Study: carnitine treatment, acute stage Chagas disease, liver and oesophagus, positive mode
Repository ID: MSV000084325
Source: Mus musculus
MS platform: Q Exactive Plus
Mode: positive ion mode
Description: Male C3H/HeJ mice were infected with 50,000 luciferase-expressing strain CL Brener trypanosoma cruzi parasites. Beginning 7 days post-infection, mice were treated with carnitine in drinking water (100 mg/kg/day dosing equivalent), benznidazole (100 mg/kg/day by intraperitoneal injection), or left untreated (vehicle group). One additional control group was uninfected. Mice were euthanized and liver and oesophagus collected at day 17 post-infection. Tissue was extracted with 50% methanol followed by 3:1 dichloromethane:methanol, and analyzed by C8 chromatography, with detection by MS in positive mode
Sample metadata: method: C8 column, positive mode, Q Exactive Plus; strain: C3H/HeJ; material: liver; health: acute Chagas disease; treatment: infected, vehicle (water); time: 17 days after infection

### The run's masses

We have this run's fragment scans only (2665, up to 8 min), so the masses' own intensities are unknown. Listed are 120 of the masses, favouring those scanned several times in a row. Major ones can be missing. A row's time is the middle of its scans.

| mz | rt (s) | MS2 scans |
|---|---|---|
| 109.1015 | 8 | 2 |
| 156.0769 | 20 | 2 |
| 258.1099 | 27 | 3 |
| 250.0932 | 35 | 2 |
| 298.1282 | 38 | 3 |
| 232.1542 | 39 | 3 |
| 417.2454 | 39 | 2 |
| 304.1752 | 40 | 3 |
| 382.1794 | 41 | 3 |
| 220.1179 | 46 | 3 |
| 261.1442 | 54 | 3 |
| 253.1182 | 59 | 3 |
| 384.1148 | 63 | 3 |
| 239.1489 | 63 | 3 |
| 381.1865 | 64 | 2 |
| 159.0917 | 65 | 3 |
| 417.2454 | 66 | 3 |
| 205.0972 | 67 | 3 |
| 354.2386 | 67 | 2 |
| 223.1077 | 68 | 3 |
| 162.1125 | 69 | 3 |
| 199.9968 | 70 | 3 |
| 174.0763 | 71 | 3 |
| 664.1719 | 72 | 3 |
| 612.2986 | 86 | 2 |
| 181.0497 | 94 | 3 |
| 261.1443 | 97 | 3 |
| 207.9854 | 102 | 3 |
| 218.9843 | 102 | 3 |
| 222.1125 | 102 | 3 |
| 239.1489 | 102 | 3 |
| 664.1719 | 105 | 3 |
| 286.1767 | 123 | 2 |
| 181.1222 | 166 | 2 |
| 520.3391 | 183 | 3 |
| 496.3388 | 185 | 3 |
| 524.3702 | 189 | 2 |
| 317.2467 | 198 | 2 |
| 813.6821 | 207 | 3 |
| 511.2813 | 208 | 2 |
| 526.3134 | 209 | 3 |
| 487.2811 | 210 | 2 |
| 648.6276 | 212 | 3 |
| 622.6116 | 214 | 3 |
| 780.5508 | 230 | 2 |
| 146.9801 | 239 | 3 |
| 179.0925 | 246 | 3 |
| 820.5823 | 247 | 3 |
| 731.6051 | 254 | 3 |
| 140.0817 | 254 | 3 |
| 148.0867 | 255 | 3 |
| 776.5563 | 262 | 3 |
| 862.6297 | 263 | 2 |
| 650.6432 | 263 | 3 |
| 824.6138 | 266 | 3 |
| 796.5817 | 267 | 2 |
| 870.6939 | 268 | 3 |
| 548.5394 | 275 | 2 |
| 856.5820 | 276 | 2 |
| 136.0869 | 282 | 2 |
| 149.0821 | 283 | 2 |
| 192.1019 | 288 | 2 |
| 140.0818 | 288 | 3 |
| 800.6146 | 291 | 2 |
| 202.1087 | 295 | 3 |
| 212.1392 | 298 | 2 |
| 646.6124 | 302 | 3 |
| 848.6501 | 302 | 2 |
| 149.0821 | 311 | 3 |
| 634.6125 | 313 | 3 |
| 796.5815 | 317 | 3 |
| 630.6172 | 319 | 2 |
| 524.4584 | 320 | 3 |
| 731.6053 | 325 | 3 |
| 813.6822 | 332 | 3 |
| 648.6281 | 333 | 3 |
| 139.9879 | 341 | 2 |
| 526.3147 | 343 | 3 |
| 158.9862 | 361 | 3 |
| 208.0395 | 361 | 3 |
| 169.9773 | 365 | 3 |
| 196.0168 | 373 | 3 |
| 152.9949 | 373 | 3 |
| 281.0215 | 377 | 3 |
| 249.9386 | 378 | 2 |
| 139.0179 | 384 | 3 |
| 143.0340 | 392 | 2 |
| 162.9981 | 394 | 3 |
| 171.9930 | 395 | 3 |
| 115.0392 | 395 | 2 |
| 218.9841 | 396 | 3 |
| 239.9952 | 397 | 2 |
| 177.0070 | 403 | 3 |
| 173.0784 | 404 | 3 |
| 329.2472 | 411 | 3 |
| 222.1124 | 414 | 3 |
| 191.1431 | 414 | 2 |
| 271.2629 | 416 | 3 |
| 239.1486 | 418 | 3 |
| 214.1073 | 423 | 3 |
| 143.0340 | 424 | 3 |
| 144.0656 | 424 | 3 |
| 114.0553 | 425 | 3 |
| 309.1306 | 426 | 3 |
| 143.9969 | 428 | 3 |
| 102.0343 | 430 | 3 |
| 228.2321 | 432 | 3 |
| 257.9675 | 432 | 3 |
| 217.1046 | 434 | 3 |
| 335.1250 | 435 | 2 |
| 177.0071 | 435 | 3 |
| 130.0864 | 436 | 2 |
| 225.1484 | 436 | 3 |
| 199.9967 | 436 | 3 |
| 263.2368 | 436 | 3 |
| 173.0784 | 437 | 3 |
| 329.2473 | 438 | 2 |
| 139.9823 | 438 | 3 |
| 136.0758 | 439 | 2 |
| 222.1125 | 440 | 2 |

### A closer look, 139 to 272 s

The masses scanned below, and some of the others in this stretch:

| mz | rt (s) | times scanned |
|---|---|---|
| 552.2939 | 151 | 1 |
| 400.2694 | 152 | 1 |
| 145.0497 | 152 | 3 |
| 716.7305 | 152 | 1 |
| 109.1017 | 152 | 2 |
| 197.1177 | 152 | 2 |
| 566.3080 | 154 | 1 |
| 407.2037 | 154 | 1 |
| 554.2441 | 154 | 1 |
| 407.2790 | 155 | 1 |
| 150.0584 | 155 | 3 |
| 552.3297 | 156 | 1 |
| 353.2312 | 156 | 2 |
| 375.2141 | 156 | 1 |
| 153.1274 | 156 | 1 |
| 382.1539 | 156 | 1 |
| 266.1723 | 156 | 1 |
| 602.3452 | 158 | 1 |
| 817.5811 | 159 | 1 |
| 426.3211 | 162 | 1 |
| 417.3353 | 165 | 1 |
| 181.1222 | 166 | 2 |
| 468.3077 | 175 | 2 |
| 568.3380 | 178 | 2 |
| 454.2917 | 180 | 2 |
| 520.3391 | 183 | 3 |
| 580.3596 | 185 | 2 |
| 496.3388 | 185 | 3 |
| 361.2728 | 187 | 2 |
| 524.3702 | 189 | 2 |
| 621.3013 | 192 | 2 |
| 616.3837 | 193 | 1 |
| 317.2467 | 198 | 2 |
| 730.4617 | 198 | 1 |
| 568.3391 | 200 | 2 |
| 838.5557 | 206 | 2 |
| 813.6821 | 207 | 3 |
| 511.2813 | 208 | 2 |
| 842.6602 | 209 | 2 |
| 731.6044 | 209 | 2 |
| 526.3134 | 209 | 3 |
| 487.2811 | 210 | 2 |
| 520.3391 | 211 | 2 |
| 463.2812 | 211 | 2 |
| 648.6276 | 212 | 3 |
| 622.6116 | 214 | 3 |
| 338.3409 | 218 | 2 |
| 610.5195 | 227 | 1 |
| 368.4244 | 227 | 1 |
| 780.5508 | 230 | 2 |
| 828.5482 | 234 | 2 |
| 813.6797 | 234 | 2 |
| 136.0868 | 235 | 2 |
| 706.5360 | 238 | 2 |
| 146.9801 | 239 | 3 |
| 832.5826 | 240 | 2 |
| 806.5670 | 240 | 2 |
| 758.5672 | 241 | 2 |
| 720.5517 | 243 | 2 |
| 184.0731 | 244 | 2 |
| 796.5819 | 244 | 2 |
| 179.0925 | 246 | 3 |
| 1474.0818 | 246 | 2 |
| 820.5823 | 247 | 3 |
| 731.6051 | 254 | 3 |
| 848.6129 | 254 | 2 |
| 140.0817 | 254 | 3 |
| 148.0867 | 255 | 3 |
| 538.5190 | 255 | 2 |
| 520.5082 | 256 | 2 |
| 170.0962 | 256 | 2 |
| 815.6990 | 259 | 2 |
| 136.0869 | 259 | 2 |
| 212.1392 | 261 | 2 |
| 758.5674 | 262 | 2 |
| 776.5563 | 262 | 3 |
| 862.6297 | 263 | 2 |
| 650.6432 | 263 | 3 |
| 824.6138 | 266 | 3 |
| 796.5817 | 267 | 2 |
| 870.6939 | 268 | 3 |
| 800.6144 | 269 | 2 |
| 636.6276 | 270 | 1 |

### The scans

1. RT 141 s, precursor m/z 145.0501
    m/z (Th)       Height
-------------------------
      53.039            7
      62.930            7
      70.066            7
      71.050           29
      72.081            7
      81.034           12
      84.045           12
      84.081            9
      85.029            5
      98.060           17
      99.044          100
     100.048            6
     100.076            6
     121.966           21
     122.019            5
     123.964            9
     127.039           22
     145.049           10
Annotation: Composition C6H9O4+; not identified further. Estimated probability 1.00.
Peak formulas, by exact mass:
  53.039 C4H5+ loss of C2H4O4
  71.050 C4H7O+ loss of C2H2O3
  81.034 C5H5O+ loss of CH2O2 + H2O
  85.029 C4H5O2+ loss of C2H4O2
  99.044 C5H7O2+ loss of CH2O2
  127.039 C6H7O3+ loss of H2O
  145.049 precursor

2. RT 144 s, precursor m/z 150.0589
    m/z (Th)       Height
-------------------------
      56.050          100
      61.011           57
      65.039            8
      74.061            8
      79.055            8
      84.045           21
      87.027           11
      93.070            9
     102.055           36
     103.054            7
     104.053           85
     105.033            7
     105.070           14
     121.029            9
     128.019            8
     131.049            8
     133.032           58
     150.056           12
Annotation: C5H11NO2S, [M+H]+: Methionine or an isomer (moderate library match). CSCCC(N)C(=O)O.
Peak formulas, by exact mass:
  56.050 C3H6N+ loss of C2H6O2S
  61.011 C2H5S+ loss of C3H7NO2
  74.061 C3H8NO+ loss of C2H4OS
  84.045 C4H6NO+
  87.027 C4H7S+ loss of CH5NO2
  102.055 C4H8NO2+ loss of CH4S
  104.053 C4H10NS+ loss of CH2O2
  133.032 C5H9O2S+ loss of NH3

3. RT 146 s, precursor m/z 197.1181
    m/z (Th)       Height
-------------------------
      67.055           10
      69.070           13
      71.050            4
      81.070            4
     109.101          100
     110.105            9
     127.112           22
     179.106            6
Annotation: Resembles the [M+H]+ spectrum of FA 9:2 (m/z 155.1067); the precursor differs by +C2H2O. Likely C11H16O3, observed as [M+H]+. The scaffold is a hypothesis.
Peak formulas, by exact mass:
  67.055 C5H7+
  69.070 C5H9+
  71.050 C4H7O+
  81.070 C6H9+
  109.101 C8H13+ loss of C3H4O3
  179.106 C11H15O2+ loss of H2O

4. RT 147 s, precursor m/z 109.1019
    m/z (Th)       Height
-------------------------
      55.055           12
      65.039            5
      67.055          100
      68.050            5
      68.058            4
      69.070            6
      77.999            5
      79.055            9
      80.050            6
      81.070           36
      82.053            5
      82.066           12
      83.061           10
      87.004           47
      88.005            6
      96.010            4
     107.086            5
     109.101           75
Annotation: Mass differences fit C2H4 to 81.070, C3H6 to 67.055. Small ions: 81.070 C6H9+, 79.055 C6H7+, 69.070 C5H9+, 67.055 C5H7+, 65.039 C5H5+, 55.055 C4H7+.

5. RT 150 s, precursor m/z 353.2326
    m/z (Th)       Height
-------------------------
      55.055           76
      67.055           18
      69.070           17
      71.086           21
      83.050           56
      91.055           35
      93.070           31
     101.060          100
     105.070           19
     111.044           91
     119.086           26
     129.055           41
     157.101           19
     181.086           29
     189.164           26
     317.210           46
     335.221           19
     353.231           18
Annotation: Composition C20H33O5+; not identified further. Estimated probability 1.00.
Peak formulas, by exact mass:
  55.055 C4H7+
  67.055 C5H7+
  69.070 C5H9+
  71.086 C5H11+
  83.050 C5H7O+
  91.055 C7H7+
  93.070 C7H9+
  101.060 C5H9O2+
  105.070 C8H9+
  111.044 C6H7O2+
  119.086 C9H11+
  129.055 C6H9O3+
  157.101 C12H13+
  181.086 C10H13O3+
  189.164 C14H21+
  317.210 C20H29O3+ loss of 2 H2O
  335.221 C20H31O4+ loss of H2O
  353.231 precursor

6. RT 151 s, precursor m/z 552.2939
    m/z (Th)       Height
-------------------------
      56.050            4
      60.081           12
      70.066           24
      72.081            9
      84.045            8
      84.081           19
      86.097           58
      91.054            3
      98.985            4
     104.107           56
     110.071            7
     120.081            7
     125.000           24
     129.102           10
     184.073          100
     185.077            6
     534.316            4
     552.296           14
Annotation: Small ions: 120.081 C8H10N+, 104.107 C5H14NO+, 86.097 C5H12N+, 84.081 C5H10N+, 84.045 C4H6NO+, 72.081 C4H10N+, 70.066 C4H8N+, 60.081 C3H10N+. Commonly read as 104.107 (choline), 84.081 (lysine or pipecolate immonium), 70.066 (proline immonium), though other structures fit.

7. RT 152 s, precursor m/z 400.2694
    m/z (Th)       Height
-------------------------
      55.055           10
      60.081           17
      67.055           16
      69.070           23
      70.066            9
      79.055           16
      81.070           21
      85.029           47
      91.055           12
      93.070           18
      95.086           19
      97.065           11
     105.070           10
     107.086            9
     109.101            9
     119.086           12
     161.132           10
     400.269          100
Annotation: Lipid: CAR 14:2;O2 (C21H37NO6, [M+H]+).
Peak formulas, by exact mass:
  55.055 C4H7+
  60.081 C3H10N+
  67.055 C5H7+
  69.070 C5H9+
  70.066 C4H8N+
  79.055 C6H7+
  81.070 C6H9+
  85.029 C4H5O2+
  91.055 C7H7+
  93.070 C7H9+
  95.086 C7H11+
  97.065 C6H9O+
  105.070 C8H9+
  107.086 C8H11+
  109.101 C8H13+
  119.086 C9H11+
  161.132 C12H17+
  400.269 precursor

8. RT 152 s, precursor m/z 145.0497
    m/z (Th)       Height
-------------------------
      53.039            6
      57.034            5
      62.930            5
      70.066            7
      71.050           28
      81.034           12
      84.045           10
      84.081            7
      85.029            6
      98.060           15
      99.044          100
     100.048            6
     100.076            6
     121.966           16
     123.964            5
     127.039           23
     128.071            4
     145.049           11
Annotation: Composition C6H9O4+; not identified further. Estimated probability 1.00.
Peak formulas, by exact mass:
  53.039 C4H5+ loss of C2H4O4
  57.034 C3H5O+ loss of C3H4O3
  71.050 C4H7O+ loss of C2H2O3
  81.034 C5H5O+ loss of CH2O2 + H2O
  85.029 C4H5O2+ loss of C2H4O2
  99.044 C5H7O2+ loss of CH2O2
  127.039 C6H7O3+ loss of H2O
  145.049 precursor

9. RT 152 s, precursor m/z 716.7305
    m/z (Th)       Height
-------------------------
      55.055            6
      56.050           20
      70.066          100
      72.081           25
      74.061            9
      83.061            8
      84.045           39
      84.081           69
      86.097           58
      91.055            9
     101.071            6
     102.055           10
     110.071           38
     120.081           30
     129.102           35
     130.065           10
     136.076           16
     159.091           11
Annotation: Small ions: 159.091 C10H11N2+, 130.065 C9H8N+, 120.081 C8H10N+, 102.055 C4H8NO2+, 101.071 C4H9N2O+, 91.055 C7H7+, 86.097 C5H12N+, 84.081 C5H10N+, 84.045 C4H6NO+, 83.061 C4H7N2+, 74.061 C3H8NO+, 72.081 C4H10N+, 70.066 C4H8N+, 56.050 C3H6N+, 55.055 C4H7+. Commonly read as 120.081 (phenylalanine immonium), 86.097 (leucine or isoleucine immonium), 84.081 (lysine or pipecolate immonium), though other structures fit. Candidate ion formulas, none certain: C48H94NO2+, score 0.37.

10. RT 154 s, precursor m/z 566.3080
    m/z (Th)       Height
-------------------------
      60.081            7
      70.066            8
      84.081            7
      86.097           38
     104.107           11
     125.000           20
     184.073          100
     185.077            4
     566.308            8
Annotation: Small ions: 104.107 C5H14NO+, 86.097 C5H12N+, 84.081 C5H10N+, 70.066 C4H8N+, 60.081 C3H10N+.

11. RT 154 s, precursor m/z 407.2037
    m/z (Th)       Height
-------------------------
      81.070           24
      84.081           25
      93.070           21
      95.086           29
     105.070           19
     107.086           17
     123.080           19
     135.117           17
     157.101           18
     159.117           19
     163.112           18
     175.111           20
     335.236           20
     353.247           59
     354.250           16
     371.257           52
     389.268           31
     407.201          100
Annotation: Ion C18H35N2O4S2+, likely [M+H]+ of C18H34N2O4S2; structure open. Estimated probability 0.71.
Peak formulas, by exact mass:
  81.070 C6H9+
  84.081 C5H10N+
  93.070 C7H9+
  95.086 C7H11+
  105.070 C8H9+
  107.086 C8H11+
  123.080 C8H11O+
  135.117 C10H15+
  157.101 C12H13+
  159.117 C12H15+
  163.112 C11H15O+
  175.111 C12H15O+
  335.236 C16H35N2O3S+ loss of C2OS
  407.201 precursor

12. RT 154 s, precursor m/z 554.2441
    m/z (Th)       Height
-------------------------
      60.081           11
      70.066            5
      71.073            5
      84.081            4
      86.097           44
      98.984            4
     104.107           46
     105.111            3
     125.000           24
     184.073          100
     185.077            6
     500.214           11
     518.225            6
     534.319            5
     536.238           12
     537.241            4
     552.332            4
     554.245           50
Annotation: Mass differences fit H2O to 536.238, 3 H2O to 500.214. Small ions: 104.107 C5H14NO+, 86.097 C5H12N+, 60.081 C3H10N+. Commonly read as 104.107 (choline), though other structures fit.

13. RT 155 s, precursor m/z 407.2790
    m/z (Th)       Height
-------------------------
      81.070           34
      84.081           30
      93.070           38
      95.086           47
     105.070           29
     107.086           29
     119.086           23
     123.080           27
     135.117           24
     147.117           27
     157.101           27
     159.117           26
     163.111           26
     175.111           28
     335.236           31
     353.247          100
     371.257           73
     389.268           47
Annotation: Mass differences fit H2O to 389.268, 3 H2O to 353.247. Small ions: 159.117 C12H15+, 157.101 C12H13+, 147.117 C11H15+, 135.117 C10H15+, 119.086 C9H11+, 107.086 C8H11+, 105.070 C8H9+, 95.086 C7H11+, 93.070 C7H9+, 84.081 C5H10N+, 81.070 C6H9+. Commonly read as 84.081 (lysine or pipecolate immonium), though other structures fit.

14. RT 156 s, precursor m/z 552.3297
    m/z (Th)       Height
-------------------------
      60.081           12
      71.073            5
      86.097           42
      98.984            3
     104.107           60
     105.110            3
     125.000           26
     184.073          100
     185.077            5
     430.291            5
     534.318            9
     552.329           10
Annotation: A weak lead: LPC 18:2;O2, C26H50NO9P, [M+H]+. Estimated probability 0.89.
Peak formulas, by exact mass:
  60.081 C3H10N+
  86.097 C5H12N+
  104.107 C5H14NO+
  125.000 C2H6O4P+
  184.073 C5H15NO4P+
  430.291 C19H45NO7P+
  534.318 C26H49NO8P+ loss of H2O
  552.329 precursor

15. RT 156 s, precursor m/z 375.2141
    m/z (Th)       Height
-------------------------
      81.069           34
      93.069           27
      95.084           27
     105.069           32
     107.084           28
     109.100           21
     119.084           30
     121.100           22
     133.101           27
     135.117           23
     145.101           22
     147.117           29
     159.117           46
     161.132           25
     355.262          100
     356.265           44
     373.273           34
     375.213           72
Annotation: Ion formula probably C20H32NaO5+. Estimated probability 0.71.
Peak formulas, by exact mass:
  81.069 C6H9+
  133.101 C10H13+
  135.117 C10H15+
  145.101 C11H13+
  147.117 C11H15+
  159.117 C12H15+
  161.132 C12H17+
  375.213 precursor

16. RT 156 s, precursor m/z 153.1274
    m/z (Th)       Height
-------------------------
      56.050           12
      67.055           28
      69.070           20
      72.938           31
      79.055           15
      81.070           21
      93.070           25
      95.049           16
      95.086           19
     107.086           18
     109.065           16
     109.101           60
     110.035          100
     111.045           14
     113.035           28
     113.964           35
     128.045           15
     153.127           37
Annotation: Ion C10H17O+, likely [M+H]+ of C10H16O; structure open.

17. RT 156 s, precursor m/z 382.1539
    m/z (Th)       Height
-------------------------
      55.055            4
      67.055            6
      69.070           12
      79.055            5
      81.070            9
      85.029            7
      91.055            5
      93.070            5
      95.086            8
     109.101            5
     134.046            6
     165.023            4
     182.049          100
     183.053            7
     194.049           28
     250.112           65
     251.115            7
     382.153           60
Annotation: [M+H]+ of C16H23N5O4S, probably CSc1nc(NCC=C(C)C)c2ncn(C3OC(CO)C(O)C3O)c2n1. Estimated probability 0.72. Likely class: Purine nucleosides.
Ranked candidates for C16H23N5O4S [M+H]+:
  72% CSc1nc(NCC=C(C)C)c2ncn(C3OC(CO)C(O)C3O)c2n1
  28% something else
Peak formulas, by exact mass:
  55.055 C4H7+ from *C=C(C)C
  67.055 C5H7+
  69.070 C5H9+ from *CC=C(C)C
  79.055 C6H7+
  81.070 C6H9+
  85.029 C4H5O2+
  91.055 C7H7+
  93.070 C7H9+
  95.086 C7H11+
  109.101 C8H13+
  134.046 C5H4N5+
  165.023 C6H5N4S+
  382.153 precursor

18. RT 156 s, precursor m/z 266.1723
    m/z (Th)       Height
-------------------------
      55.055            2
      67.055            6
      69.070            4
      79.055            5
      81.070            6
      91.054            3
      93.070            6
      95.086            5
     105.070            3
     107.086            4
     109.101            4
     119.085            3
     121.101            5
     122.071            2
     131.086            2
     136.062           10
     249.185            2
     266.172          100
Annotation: Composition C13H25NNaO3+; not identified further. Another ion of the same compound would help confirm this. Estimated probability 0.96.
Peak formulas, by exact mass:
  55.055 C4H7+
  67.055 C5H7+
  69.070 C5H9+
  79.055 C6H7+
  81.070 C6H9+
  91.054 C7H7+
  93.070 C7H9+
  95.086 C7H11+
  105.070 C8H9+
  107.086 C8H11+
  109.101 C8H13+
  119.085 C9H11+
  121.101 C9H13+
  131.086 C10H11+
  266.172 precursor

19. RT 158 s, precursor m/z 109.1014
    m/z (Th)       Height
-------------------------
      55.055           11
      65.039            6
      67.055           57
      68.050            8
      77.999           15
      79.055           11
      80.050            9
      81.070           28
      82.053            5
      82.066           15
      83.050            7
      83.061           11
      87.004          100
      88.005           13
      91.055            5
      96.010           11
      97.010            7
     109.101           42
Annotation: Ion formula probably C8H13+. A better scan would help confirm this.

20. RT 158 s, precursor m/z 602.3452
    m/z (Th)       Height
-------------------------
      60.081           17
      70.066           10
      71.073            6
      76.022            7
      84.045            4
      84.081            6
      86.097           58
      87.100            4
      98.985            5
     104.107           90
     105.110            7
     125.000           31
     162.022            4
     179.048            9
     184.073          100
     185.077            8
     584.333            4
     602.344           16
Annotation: Likely the lipid PC 22:4;O (C30H52NO9P, [M+H]+). Estimated probability 0.73.
Peak formulas, by exact mass:
  60.081 C3H10N+
  70.066 C4H8N+
  84.081 C5H10N+
  86.097 C5H12N+
  98.985 H4O4P+
  104.107 C5H14NO+
  125.000 C2H6O4P+
  179.048 C13H7O+
  184.073 C5H15NO4P+
  602.344 precursor

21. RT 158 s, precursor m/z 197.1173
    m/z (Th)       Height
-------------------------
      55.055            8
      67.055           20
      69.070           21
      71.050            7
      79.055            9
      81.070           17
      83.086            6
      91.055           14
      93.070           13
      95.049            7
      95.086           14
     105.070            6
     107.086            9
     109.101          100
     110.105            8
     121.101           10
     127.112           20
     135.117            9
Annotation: Composition C11H17O3+; not identified further. A better scan would help confirm this. Estimated probability 0.91.
Peak formulas, by exact mass:
  55.055 C4H7+
  67.055 C5H7+
  69.070 C5H9+
  71.050 C4H7O+
  79.055 C6H7+
  81.070 C6H9+
  83.086 C6H11+
  91.055 C7H7+
  93.070 C7H9+
  95.049 C6H7O+
  95.086 C7H11+
  105.070 C8H9+ loss of C3H8O3
  107.086 C8H11+ loss of C3H6O3
  109.101 C8H13+ loss of C3H4O3
  121.101 C9H13+ loss of C2H4O3
  127.112 C8H15O+ loss of C3H2O2
  135.117 C10H15+ loss of CH2O3

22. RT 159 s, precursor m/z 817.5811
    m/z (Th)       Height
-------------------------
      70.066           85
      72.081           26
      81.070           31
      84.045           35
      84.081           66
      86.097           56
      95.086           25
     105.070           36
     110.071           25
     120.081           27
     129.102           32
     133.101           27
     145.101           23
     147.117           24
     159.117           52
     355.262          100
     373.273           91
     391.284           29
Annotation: Small ions: 159.117 C12H15+, 147.117 C11H15+, 145.101 C11H13+, 133.101 C10H13+, 120.081 C8H10N+, 105.070 C8H9+, 95.086 C7H11+, 86.097 C5H12N+, 84.081 C5H10N+, 84.045 C4H6NO+, 81.070 C6H9+, 72.081 C4H10N+, 70.066 C4H8N+. Commonly read as 120.081 (phenylalanine immonium), 86.097 (leucine or isoleucine immonium), 84.081 (lysine or pipecolate immonium), though other structures fit.

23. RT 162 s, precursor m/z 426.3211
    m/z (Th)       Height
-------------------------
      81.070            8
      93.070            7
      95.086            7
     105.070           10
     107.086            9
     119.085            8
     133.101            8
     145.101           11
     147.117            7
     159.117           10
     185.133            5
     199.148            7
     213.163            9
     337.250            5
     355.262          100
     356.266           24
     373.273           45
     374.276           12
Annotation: [M+NH4]+, C24H40O5, CC(CCC(=O)O)C1CCC2C3C(O)CC4CC(O)CCC4(C)C3CC(O)C12C, cholic acid [level 2].
Peak formulas, by exact mass:
  81.070 C6H9+
  93.070 C7H9+
  95.086 C7H11+
  105.070 C8H9+
  107.086 C8H11+
  119.085 C9H11+
  133.101 C10H13+
  145.101 C11H13+
  147.117 C11H15+
  159.117 C12H15+
  185.133 C14H17+
  199.148 C15H19+
  213.163 C16H21+
  355.262 C24H35O2+
  373.273 C24H37O3+ loss of 2 H2O + NH3

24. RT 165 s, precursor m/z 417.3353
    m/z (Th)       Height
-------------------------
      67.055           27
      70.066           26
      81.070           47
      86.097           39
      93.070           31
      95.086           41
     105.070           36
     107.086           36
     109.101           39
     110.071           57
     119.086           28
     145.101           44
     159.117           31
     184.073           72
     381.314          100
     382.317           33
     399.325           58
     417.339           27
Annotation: Mass differences fit H2O to 399.325, 2 H2O to 381.314. Small ions: 159.117 C12H15+, 145.101 C11H13+, 119.086 C9H11+, 109.101 C8H13+, 107.086 C8H11+, 105.070 C8H9+, 95.086 C7H11+, 93.070 C7H9+, 86.097 C5H12N+, 81.070 C6H9+, 70.066 C4H8N+, 67.055 C5H7+. Commonly read as 70.066 (proline immonium), though other structures fit.

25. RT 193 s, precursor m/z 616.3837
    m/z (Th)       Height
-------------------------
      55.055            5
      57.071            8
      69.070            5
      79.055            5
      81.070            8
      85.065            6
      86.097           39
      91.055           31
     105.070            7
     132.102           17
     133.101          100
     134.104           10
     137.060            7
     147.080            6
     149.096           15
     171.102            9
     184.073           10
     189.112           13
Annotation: Candidate ion formulas, none certain: C35H54NO8+, score 0.50. If C35H54NO8+: assigned ions: 189.112 C9H17O4+, 171.102 C9H15O3+, 149.096 C10H13O+, 147.080 C10H11O+, 137.060 C8H9O2+, 133.101 C10H13+, 132.102 C6H14NO2+, 105.070 C8H9+, 91.055 C7H7+, 86.097 C5H12N+, 85.065 C5H9O+, 81.070 C6H9+, 79.055 C6H7+, 69.070 C5H9+, 57.071 C4H9+, 55.055 C4H7+.

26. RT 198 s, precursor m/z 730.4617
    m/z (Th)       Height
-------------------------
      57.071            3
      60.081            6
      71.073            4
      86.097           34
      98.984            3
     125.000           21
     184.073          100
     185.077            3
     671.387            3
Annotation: Likely the lipid PC 30:4;O2 (C38H69NO10P, [M]+). Estimated probability 0.85.
Peak formulas, by exact mass:
  60.081 C3H10N+
  86.097 C5H12N+
  125.000 C2H6O4P+
  184.073 C5H15NO4P+

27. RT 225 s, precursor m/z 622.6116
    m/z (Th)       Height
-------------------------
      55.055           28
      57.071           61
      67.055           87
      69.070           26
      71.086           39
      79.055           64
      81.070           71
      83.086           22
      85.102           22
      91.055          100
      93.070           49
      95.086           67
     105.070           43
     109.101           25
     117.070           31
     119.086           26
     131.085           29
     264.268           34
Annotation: Ion C40H80NO3+, likely [M+H]+ of C40H79NO3; structure open. Estimated probability 0.89.
Peak formulas, by exact mass:
  55.055 C4H7+
  57.071 C4H9+
  67.055 C5H7+
  69.070 C5H9+
  71.086 C5H11+
  79.055 C6H7+
  81.070 C6H9+
  83.086 C6H11+
  85.102 C6H13+
  91.055 C7H7+
  93.070 C7H9+
  95.086 C7H11+
  105.070 C8H9+
  109.101 C8H13+
  117.070 C9H9+
  119.086 C9H11+
  131.085 C10H11+
  264.268 C18H34N+

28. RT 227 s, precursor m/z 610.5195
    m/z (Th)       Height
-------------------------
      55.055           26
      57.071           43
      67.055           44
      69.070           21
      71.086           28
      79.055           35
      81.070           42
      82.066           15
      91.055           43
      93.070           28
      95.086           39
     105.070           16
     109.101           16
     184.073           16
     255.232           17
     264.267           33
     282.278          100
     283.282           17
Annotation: Candidate ion formulas, none certain: C40H68NO3+, score 0.70. If C40H68NO3+: fragment formulas: 282.278 C18H36NO+, 255.232 C16H31O2+, 109.101 C8H13+, 105.070 C8H9+, 95.086 C7H11+, 93.070 C7H9+, 91.055 C7H7+, 81.070 C6H9+, 79.055 C6H7+, 71.086 C5H11+, 69.070 C5H9+, 67.055 C5H7+, 57.071 C4H9+, 55.055 C4H7+.

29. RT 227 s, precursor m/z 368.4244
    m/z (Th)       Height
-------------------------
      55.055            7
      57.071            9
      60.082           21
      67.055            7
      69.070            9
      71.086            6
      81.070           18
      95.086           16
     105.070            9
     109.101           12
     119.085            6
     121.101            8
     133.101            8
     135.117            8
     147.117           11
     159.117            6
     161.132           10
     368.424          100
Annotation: Ion formula probably C25H54N+.

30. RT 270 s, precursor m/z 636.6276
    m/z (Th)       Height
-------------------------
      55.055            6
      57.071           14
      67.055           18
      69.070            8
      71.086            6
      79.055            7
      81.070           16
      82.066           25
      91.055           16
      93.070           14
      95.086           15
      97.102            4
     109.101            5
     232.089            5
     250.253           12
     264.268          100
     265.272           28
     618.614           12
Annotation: A weak lead: Cer 41:1;O2, C41H81NO3, [M+H]+. Estimated probability 0.60.
Peak formulas, by exact mass:
  55.055 C4H7+
  57.071 C4H9+
  67.055 C5H7+
  69.070 C5H9+
  71.086 C5H11+
  79.055 C6H7+
  81.070 C6H9+
  82.066 C5H8N+
  91.055 C7H7+
  93.070 C7H9+
  95.086 C7H11+
  97.102 C7H13+
  109.101 C8H13+
  250.253 C17H32N+
  264.268 C18H34N+

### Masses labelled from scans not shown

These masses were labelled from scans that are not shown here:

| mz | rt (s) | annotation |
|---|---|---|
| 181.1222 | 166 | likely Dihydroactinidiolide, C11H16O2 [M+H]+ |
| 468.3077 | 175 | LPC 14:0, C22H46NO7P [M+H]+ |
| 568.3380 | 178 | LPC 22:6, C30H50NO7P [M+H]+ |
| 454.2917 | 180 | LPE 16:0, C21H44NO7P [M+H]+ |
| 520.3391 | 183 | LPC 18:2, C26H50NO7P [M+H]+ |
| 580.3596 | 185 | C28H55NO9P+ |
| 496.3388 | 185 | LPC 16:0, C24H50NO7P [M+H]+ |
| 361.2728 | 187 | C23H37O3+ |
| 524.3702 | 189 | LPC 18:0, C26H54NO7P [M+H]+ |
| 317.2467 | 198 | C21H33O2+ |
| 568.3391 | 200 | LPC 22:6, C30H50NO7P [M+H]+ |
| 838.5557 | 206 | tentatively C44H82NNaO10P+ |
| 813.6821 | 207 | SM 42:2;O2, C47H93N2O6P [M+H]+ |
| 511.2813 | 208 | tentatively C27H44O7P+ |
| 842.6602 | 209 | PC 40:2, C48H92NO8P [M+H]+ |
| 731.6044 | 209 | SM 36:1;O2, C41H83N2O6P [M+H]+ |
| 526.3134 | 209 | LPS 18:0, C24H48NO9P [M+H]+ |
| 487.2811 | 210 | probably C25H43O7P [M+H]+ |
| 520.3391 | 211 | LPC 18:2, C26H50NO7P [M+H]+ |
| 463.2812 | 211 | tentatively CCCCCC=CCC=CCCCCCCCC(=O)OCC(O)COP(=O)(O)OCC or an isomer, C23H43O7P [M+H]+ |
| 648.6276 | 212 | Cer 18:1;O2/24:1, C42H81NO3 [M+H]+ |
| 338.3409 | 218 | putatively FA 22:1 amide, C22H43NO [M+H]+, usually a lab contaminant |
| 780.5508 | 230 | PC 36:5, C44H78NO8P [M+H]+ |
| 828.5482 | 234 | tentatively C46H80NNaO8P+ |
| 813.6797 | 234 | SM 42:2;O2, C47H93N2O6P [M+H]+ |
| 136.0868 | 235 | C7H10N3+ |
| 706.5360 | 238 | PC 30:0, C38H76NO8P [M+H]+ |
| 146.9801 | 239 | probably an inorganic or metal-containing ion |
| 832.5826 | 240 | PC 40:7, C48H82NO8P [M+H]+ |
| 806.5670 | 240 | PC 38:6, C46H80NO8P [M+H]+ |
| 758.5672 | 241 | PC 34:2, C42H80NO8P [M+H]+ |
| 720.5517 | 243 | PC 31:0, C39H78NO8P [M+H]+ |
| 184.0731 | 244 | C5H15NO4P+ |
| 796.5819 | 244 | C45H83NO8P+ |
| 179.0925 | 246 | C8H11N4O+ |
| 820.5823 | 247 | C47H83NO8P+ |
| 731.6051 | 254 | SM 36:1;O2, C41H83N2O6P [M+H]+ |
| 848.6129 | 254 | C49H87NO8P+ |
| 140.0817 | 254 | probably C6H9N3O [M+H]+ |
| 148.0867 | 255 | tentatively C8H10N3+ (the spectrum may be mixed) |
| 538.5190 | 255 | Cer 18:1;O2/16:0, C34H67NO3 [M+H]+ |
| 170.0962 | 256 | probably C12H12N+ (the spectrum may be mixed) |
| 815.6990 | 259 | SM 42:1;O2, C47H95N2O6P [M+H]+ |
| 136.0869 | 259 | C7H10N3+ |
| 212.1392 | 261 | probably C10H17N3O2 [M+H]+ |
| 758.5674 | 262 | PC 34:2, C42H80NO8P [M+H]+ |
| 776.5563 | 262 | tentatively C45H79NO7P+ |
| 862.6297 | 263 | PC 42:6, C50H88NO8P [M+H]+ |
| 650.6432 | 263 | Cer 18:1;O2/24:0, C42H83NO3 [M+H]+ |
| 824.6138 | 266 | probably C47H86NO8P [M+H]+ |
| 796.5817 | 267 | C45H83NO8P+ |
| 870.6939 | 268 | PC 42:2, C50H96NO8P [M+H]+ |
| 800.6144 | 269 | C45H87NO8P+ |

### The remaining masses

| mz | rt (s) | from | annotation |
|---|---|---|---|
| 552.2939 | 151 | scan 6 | not assigned |
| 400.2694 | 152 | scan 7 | CAR 14:2;O2, C21H37NO6 [M+H]+ |
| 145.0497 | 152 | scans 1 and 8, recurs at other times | C6H9O4+ (perhaps background, or a peak's tail) |
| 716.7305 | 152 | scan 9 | not assigned |
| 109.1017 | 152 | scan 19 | tentatively C8H13+ |
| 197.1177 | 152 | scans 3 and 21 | probably C11H16O3 [M+H]+ |
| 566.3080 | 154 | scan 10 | not assigned |
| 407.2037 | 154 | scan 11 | probably C18H34N2O4S2 [M+H]+ |
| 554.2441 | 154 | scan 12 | not assigned |
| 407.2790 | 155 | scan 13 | not assigned |
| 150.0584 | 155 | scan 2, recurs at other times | tentatively Methionine or an isomer, C5H11NO2S [M+H]+ (perhaps background, or a peak's tail) |
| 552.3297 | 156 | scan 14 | tentatively LPC 18:2;O2, C26H50NO9P [M+H]+ |
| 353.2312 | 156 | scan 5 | C20H33O5+ |
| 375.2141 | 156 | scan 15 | tentatively C20H32NaO5+ |
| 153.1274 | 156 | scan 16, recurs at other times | probably C10H16O [M+H]+ (perhaps background, or a peak's tail) |
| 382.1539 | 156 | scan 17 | likely CSc1nc(NCC=C(C)C)c2ncn(C3OC(CO)C(O)C3O)c2n1, C16H23N5O4S [M+H]+ |
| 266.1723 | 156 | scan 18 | probably C13H25NNaO3+ |
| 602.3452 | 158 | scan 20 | likely PC 22:4;O, C30H52NO9P [M+H]+ |
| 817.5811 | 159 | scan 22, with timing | probably [2M+H]+ of the molecule that gives 426.3211 (putatively cholic acid) |
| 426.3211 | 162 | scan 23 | putatively cholic acid, C24H40O5 [M+NH4]+ |
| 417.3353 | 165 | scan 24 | not assigned |
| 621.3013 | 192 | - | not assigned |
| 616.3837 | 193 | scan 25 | not assigned |
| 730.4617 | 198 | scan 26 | likely PC 30:4;O2, C38H69NO10P [M]+ |
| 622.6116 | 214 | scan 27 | probably C40H79NO3 [M+H]+ |
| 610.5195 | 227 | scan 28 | not assigned |
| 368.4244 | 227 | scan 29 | tentatively C25H54N+ |
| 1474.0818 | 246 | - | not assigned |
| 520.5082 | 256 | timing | probably [M+H-H2O]+ of the molecule that gives 538.5190 (Cer 18:1;O2/16:0) |
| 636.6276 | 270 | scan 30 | tentatively Cer 41:1;O2, C41H81NO3 [M+H]+ |

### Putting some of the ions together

- At 162 s, 2 masses probably come from one molecule, putatively cholic acid (C24H40O5): 426.3211 [M+NH4]+ and 817.5811 [2M+H]+.
- At 255 s, 2 masses probably come from one molecule, Cer 18:1;O2/16:0 (C34H67NO3): 538.5190 [M+H]+ and 520.5082 [M+H-H2O]+.